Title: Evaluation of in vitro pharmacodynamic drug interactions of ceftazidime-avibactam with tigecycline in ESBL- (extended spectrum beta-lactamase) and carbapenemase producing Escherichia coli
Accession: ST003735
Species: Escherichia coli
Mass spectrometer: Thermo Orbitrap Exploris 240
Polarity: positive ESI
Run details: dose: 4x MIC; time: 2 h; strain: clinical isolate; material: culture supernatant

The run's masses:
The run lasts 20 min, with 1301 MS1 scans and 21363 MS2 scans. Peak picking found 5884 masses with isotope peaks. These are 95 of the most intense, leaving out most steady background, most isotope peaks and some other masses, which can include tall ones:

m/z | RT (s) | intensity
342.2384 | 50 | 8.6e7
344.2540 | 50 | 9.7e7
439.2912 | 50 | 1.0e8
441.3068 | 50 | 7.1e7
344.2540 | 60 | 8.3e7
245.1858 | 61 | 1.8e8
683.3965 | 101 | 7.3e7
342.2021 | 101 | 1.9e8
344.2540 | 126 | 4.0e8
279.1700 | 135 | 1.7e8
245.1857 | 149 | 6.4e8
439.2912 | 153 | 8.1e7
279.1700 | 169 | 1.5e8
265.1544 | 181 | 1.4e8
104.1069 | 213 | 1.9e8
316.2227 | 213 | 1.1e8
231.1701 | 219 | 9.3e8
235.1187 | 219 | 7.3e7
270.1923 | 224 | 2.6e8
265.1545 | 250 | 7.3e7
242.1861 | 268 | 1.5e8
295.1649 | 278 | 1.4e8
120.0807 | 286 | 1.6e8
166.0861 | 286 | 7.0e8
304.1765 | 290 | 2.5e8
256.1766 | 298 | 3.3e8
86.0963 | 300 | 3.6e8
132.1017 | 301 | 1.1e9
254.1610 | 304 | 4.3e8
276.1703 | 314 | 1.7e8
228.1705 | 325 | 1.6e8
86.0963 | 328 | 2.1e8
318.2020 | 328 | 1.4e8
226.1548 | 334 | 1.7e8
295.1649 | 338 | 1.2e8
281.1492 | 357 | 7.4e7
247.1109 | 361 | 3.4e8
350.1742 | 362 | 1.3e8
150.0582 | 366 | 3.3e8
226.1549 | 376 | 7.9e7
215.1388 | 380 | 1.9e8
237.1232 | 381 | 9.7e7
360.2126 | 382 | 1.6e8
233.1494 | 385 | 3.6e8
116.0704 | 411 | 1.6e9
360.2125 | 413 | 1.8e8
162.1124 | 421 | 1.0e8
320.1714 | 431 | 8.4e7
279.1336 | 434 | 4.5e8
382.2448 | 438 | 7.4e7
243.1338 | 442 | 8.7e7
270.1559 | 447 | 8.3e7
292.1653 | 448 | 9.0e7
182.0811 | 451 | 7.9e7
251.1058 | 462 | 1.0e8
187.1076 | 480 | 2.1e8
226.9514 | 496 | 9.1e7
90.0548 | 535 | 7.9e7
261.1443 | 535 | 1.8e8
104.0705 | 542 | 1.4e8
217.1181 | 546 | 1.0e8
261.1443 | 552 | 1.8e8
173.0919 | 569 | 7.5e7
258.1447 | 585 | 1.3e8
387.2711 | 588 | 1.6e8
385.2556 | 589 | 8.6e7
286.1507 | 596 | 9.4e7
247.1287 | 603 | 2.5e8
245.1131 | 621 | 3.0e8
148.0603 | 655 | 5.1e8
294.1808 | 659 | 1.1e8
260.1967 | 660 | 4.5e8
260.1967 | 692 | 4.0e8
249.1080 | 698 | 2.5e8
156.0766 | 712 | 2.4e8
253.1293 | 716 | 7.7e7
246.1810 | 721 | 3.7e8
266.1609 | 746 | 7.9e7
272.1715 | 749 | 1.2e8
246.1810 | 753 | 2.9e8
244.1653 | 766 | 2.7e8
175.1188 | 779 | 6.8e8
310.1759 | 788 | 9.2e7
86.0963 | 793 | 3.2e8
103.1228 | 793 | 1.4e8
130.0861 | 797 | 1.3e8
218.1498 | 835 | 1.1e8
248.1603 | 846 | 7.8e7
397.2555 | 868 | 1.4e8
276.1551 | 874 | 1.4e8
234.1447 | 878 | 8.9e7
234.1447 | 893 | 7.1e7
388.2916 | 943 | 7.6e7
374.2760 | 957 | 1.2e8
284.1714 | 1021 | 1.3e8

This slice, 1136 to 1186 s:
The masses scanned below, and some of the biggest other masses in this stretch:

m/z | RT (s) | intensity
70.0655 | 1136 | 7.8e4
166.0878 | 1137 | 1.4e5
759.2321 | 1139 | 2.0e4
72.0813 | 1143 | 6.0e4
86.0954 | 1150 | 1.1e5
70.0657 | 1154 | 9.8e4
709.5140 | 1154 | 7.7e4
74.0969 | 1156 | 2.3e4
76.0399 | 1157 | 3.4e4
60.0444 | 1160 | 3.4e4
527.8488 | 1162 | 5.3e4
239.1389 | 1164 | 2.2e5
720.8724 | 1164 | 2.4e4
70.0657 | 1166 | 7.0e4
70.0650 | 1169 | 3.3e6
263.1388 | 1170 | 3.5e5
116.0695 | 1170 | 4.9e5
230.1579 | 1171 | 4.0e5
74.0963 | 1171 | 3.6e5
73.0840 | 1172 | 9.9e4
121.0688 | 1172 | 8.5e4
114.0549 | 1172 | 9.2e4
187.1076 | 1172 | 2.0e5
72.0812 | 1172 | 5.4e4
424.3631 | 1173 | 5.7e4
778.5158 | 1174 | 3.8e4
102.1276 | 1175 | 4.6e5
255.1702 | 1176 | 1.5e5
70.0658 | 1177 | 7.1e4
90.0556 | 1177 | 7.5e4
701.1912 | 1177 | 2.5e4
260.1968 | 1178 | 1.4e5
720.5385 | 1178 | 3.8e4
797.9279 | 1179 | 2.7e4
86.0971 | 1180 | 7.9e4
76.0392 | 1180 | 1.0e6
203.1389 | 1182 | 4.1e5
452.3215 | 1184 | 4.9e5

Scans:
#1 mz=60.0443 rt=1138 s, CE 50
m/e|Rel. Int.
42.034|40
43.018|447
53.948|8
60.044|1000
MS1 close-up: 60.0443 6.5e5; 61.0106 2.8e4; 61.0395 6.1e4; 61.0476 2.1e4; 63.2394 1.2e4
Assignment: The ion is C2H6NO+. May be an in-source fragment.
Annotated peaks: 42.034 = C2H4N+ (loss of H2O); 43.018 = C2H3O+ (loss of NH3); 60.044 = precursor

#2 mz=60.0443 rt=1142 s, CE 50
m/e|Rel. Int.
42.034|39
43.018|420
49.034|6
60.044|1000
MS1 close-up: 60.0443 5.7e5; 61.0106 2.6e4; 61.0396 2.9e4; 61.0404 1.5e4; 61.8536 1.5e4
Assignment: The ion is C2H6NO+. May be an in-source fragment.
Annotated peaks: 42.034 = C2H4N+ (loss of H2O); 43.018 = C2H3O+ (loss of NH3); 60.044 = precursor

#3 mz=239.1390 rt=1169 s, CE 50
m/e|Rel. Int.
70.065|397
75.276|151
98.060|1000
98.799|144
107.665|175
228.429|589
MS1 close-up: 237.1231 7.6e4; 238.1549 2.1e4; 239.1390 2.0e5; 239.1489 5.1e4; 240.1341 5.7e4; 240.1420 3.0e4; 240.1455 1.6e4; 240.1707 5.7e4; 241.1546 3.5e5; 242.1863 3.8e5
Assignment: The ion is C12H19N2O3+.
Annotated peaks: 70.065 = C4H8N+; 98.060 = C5H8NO+

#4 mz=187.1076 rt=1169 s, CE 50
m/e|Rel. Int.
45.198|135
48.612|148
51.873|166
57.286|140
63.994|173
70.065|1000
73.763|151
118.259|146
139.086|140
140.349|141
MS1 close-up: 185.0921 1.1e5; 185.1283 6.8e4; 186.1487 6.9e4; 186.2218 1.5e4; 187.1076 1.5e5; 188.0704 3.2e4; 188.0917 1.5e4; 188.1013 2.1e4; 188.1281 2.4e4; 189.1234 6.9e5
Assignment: Likely formula C8H14N2O3 ([M+H]+, ion C8H15N2O3+). Likely class: Carboxylic acids and derivatives.
Annotated peaks: 63.994 = C4O+•; 70.065 = C4H8N+; 139.086 = C7H11N2O+ (loss of CH4O2)
Possible structures for C8H14N2O3 [M+H]+ (probability): 35% Alanyl-proline, CC(N)C(=O)N1CCCC1C(=O)O; 6% Methyl prolylglycinate, COC(=O)CNC(=O)C1CCCN1; 59% not listed

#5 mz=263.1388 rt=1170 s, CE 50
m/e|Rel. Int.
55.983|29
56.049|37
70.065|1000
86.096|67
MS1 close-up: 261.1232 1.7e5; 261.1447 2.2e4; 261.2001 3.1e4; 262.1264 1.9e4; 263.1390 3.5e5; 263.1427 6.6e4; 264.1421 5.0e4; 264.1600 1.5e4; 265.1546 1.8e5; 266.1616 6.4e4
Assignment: Tentative composition C14H19N2O3+.
Annotated peaks: 70.065 = C4H8N+; 86.096 = C5H12N+

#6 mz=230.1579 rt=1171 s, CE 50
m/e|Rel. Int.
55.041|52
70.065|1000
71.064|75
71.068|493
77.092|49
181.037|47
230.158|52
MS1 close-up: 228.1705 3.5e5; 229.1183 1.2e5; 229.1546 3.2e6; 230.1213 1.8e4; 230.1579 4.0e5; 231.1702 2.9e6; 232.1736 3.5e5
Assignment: The ion is C11H21N2O3+. The selected precursor is its M+1 isotope peak.

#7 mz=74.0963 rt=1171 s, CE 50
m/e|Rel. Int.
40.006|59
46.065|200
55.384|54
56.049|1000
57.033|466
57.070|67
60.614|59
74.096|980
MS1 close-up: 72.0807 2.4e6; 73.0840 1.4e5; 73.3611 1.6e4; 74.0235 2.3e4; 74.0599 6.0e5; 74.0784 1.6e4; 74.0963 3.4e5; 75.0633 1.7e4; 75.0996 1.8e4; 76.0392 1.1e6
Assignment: Likely formula C4H11N ([M+H]+, ion C4H12N+). The spectrum may be mixed.

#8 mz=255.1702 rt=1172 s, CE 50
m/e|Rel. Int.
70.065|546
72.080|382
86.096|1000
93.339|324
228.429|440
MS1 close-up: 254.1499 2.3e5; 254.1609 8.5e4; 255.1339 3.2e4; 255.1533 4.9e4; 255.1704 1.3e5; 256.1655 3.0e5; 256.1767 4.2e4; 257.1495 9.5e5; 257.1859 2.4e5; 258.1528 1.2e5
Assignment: Tentative composition C13H23N2O3+.
Annotated peaks: 70.065 = C4H8N+; 72.080 = C4H10N+; 86.096 = C5H12N+

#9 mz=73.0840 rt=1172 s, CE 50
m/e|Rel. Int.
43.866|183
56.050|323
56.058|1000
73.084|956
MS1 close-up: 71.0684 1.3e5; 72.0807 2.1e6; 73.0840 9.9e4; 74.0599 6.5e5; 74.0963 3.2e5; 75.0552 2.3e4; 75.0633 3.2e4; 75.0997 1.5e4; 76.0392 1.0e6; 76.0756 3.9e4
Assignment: The ion is C4H10N+. The selected precursor is its M+1 isotope peak.

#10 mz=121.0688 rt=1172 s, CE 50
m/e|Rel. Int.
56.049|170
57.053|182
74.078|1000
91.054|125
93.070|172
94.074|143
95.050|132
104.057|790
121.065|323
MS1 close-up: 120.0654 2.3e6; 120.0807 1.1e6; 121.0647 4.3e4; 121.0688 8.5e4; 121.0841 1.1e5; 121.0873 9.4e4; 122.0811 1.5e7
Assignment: The ion is C4H10NO3+. The selected precursor is its M+1 isotope peak. The spectrum may be mixed.

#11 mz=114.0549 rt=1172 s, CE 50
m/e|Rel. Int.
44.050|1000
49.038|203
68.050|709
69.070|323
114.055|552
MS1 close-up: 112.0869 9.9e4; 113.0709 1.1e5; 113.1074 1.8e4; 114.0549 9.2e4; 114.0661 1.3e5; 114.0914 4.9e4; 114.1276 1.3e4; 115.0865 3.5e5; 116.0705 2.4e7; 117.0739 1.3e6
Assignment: Likely formula C5H7NO2 ([M+H]+, ion C5H8NO2+). Likely class: Carboxylic acids and derivatives. The spectrum may be mixed.
Annotated peaks: 44.050 = C2H6N+ (loss of C3H2O2); 68.050 = C4H6N+ (loss of CH2O2); 114.055 = precursor
Possible structures (probability): 11% 1-Pyrroline-5-carboxylic acid, O=C(O)C1CCC=N1 as [M+H]+; 6% Acetic acid, 2-(prop-2-ynylamino)-, C#CCNCC(=O)O as [M+H]+; 6% Propargylglycine, C#CCC(N)C(=O)O as [M+H]+; 3% 4-hydroxyproline, O=C(O)C1CC(O)CN1 as [M+H-H2O]+; 74% not listed

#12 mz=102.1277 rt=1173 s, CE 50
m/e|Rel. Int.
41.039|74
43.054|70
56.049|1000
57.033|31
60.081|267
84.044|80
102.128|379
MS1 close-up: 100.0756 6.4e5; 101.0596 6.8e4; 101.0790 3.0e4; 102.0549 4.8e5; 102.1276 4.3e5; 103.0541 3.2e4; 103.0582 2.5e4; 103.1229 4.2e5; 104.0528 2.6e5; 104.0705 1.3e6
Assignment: Likely formula C6H15N ([M+H]+, ion C6H16N+). The spectrum may be mixed.

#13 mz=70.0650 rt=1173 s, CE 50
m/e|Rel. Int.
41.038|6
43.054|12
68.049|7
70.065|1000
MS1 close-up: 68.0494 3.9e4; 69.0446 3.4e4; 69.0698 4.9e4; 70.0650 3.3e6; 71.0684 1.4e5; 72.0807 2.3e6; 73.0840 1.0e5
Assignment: The ion is C4H8N+.
Annotated peaks: 41.038 = C3H5+ (loss of CH3N); 43.054 = C3H7+ (loss of HCN); 70.065 = precursor

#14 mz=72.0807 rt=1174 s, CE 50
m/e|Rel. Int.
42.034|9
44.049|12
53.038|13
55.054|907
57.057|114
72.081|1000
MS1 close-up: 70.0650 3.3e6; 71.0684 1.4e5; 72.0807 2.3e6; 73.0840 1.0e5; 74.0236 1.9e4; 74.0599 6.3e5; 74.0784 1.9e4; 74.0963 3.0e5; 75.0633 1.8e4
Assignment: The ion is C4H10N+. May be an in-source fragment.
Annotated peaks: 55.054 = C4H7+ (loss of NH3); 72.081 = precursor

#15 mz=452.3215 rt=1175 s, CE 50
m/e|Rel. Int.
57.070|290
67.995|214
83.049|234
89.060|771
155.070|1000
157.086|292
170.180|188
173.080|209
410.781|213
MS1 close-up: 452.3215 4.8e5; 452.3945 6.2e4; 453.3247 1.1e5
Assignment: Tentatively Bis[2-(2-butoxyethoxy)ethyl] hexandioate, CCCCOCCOCCOC(=O)CCCCC(=O)OCCOCCOCCCC or a related isomer (C22H42O8, [M+NH4]+).
Annotated peaks: 57.070 = C4H9+; 83.049 = C5H7O+; 89.060 = C4H9O2+; 155.070 = C8H11O3+; 157.086 = C8H13O3+; 173.080 = C8H13O4+
Possible structures for C22H42O8 [M+NH4]+ (probability): 36% Bis[2-(2-butoxyethoxy)ethyl] hexandioate, CCCCOCCOCCOC(=O)CCCCC(=O)OCCOCCOCCCC; 64% not listed

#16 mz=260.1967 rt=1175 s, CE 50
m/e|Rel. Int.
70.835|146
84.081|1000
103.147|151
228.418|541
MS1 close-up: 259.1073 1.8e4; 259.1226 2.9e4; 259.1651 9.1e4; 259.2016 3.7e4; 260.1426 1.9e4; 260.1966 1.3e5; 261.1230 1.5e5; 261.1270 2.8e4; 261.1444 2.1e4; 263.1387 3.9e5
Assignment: Likely formula C12H25N3O3 ([M+H]+, ion C12H26N3O3+). Likely class: Carboxylic acids and derivatives. A better scan would help confirm this.
Annotated peaks: 84.081 = C5H10N+

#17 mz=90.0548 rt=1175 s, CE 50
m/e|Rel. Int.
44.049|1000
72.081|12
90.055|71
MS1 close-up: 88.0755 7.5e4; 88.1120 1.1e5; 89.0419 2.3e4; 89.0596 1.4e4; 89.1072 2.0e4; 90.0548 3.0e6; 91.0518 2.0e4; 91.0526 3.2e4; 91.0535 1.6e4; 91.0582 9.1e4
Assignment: Tentatively Alanine, CC(N)C(=O)O (C3H7NO2, [M+H]+). Likely class: Carboxylic acids and derivatives.
Annotated peaks: 44.049 = C2H6N+ (loss of CH2O2); 90.055 = precursor
Possible structures for C3H7NO2 [M+H]+ (probability): 51% Alanine, CC(N)C(=O)O; 13% Sarcosine, CNCC(=O)O; 36% not listed

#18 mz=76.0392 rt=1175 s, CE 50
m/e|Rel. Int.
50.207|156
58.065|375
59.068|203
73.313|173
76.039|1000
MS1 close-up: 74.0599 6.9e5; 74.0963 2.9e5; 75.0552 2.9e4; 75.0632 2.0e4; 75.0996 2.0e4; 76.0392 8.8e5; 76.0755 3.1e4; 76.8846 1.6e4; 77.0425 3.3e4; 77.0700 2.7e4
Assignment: Tentative composition C2H6NO2+.

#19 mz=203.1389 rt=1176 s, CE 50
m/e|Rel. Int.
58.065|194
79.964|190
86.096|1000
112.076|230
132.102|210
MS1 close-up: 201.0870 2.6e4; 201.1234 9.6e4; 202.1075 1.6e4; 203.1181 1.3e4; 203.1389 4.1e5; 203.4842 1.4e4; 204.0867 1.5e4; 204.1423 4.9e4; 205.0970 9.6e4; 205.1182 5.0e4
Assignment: Likely formula C9H18N2O3 ([M+H]+, ion C9H19N2O3+). Likely class: Carboxylic acids and derivatives.
Annotated peaks: 58.065 = C3H8N+; 86.096 = C5H12N+; 112.076 = C6H10NO+ (loss of C3H9NO2); 132.102 = C6H14NO2+ (loss of C3H5NO)
Possible structures for C9H18N2O3 [M+H]+ (probability): 42% Ala-Ile, CCC(C)C(NC(=O)C(C)N)C(=O)O; 58% not listed

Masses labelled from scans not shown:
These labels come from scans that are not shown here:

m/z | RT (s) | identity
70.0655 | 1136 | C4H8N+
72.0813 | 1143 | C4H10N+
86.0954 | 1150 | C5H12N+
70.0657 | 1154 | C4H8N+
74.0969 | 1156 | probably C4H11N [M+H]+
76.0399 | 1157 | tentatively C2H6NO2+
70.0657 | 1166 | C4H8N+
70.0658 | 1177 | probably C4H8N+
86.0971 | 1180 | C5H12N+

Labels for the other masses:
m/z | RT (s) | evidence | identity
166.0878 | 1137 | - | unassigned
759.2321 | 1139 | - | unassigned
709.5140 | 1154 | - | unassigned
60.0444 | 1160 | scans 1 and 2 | C2H6NO+
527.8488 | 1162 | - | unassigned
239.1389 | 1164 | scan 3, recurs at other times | C12H19N2O3+ (perhaps background, or a peak's tail)
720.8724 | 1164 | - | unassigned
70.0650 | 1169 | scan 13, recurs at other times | C4H8N+ (perhaps background, or a peak's tail)
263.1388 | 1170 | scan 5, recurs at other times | tentatively C14H19N2O3+ (perhaps background, or a peak's tail)
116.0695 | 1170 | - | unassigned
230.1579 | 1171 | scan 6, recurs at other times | perhaps an isotope peak of C11H21N2O3+ (perhaps background, or a peak's tail)
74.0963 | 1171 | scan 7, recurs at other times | probably C4H11N [M+H]+ (the spectrum may be mixed) (perhaps background, or a peak's tail)
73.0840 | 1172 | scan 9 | perhaps an isotope peak of C4H10N+
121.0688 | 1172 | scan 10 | perhaps an isotope peak of C4H10NO3+
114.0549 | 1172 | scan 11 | probably C5H7NO2 [M+H]+ (the spectrum may be mixed)
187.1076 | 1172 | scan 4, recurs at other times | probably C8H14N2O3 [M+H]+ (perhaps background, or a peak's tail)
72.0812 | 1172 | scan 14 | C4H10N+
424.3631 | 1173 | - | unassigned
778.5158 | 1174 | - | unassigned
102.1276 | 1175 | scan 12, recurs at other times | probably C6H15N [M+H]+ (the spectrum may be mixed) (perhaps background, or a peak's tail)
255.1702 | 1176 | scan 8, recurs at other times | tentatively C13H23N2O3+ (perhaps background, or a peak's tail)
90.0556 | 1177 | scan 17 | tentatively Alanine, C3H7NO2 [M+H]+
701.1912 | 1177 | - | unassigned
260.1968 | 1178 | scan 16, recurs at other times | probably C12H25N3O3 [M+H]+ (perhaps background, or a peak's tail)
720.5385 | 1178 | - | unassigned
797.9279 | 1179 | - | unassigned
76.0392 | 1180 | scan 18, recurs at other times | tentatively C2H6NO2+ (perhaps background, or a peak's tail)
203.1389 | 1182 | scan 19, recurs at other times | probably C9H18N2O3 [M+H]+ (perhaps background, or a peak's tail)
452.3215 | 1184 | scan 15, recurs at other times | tentatively Bis[2-(2-butoxyethoxy)ethyl] hexandioate or an isomer, C22H42O8 [M+NH4]+, usually a lab contaminant (perhaps background, or a peak's tail)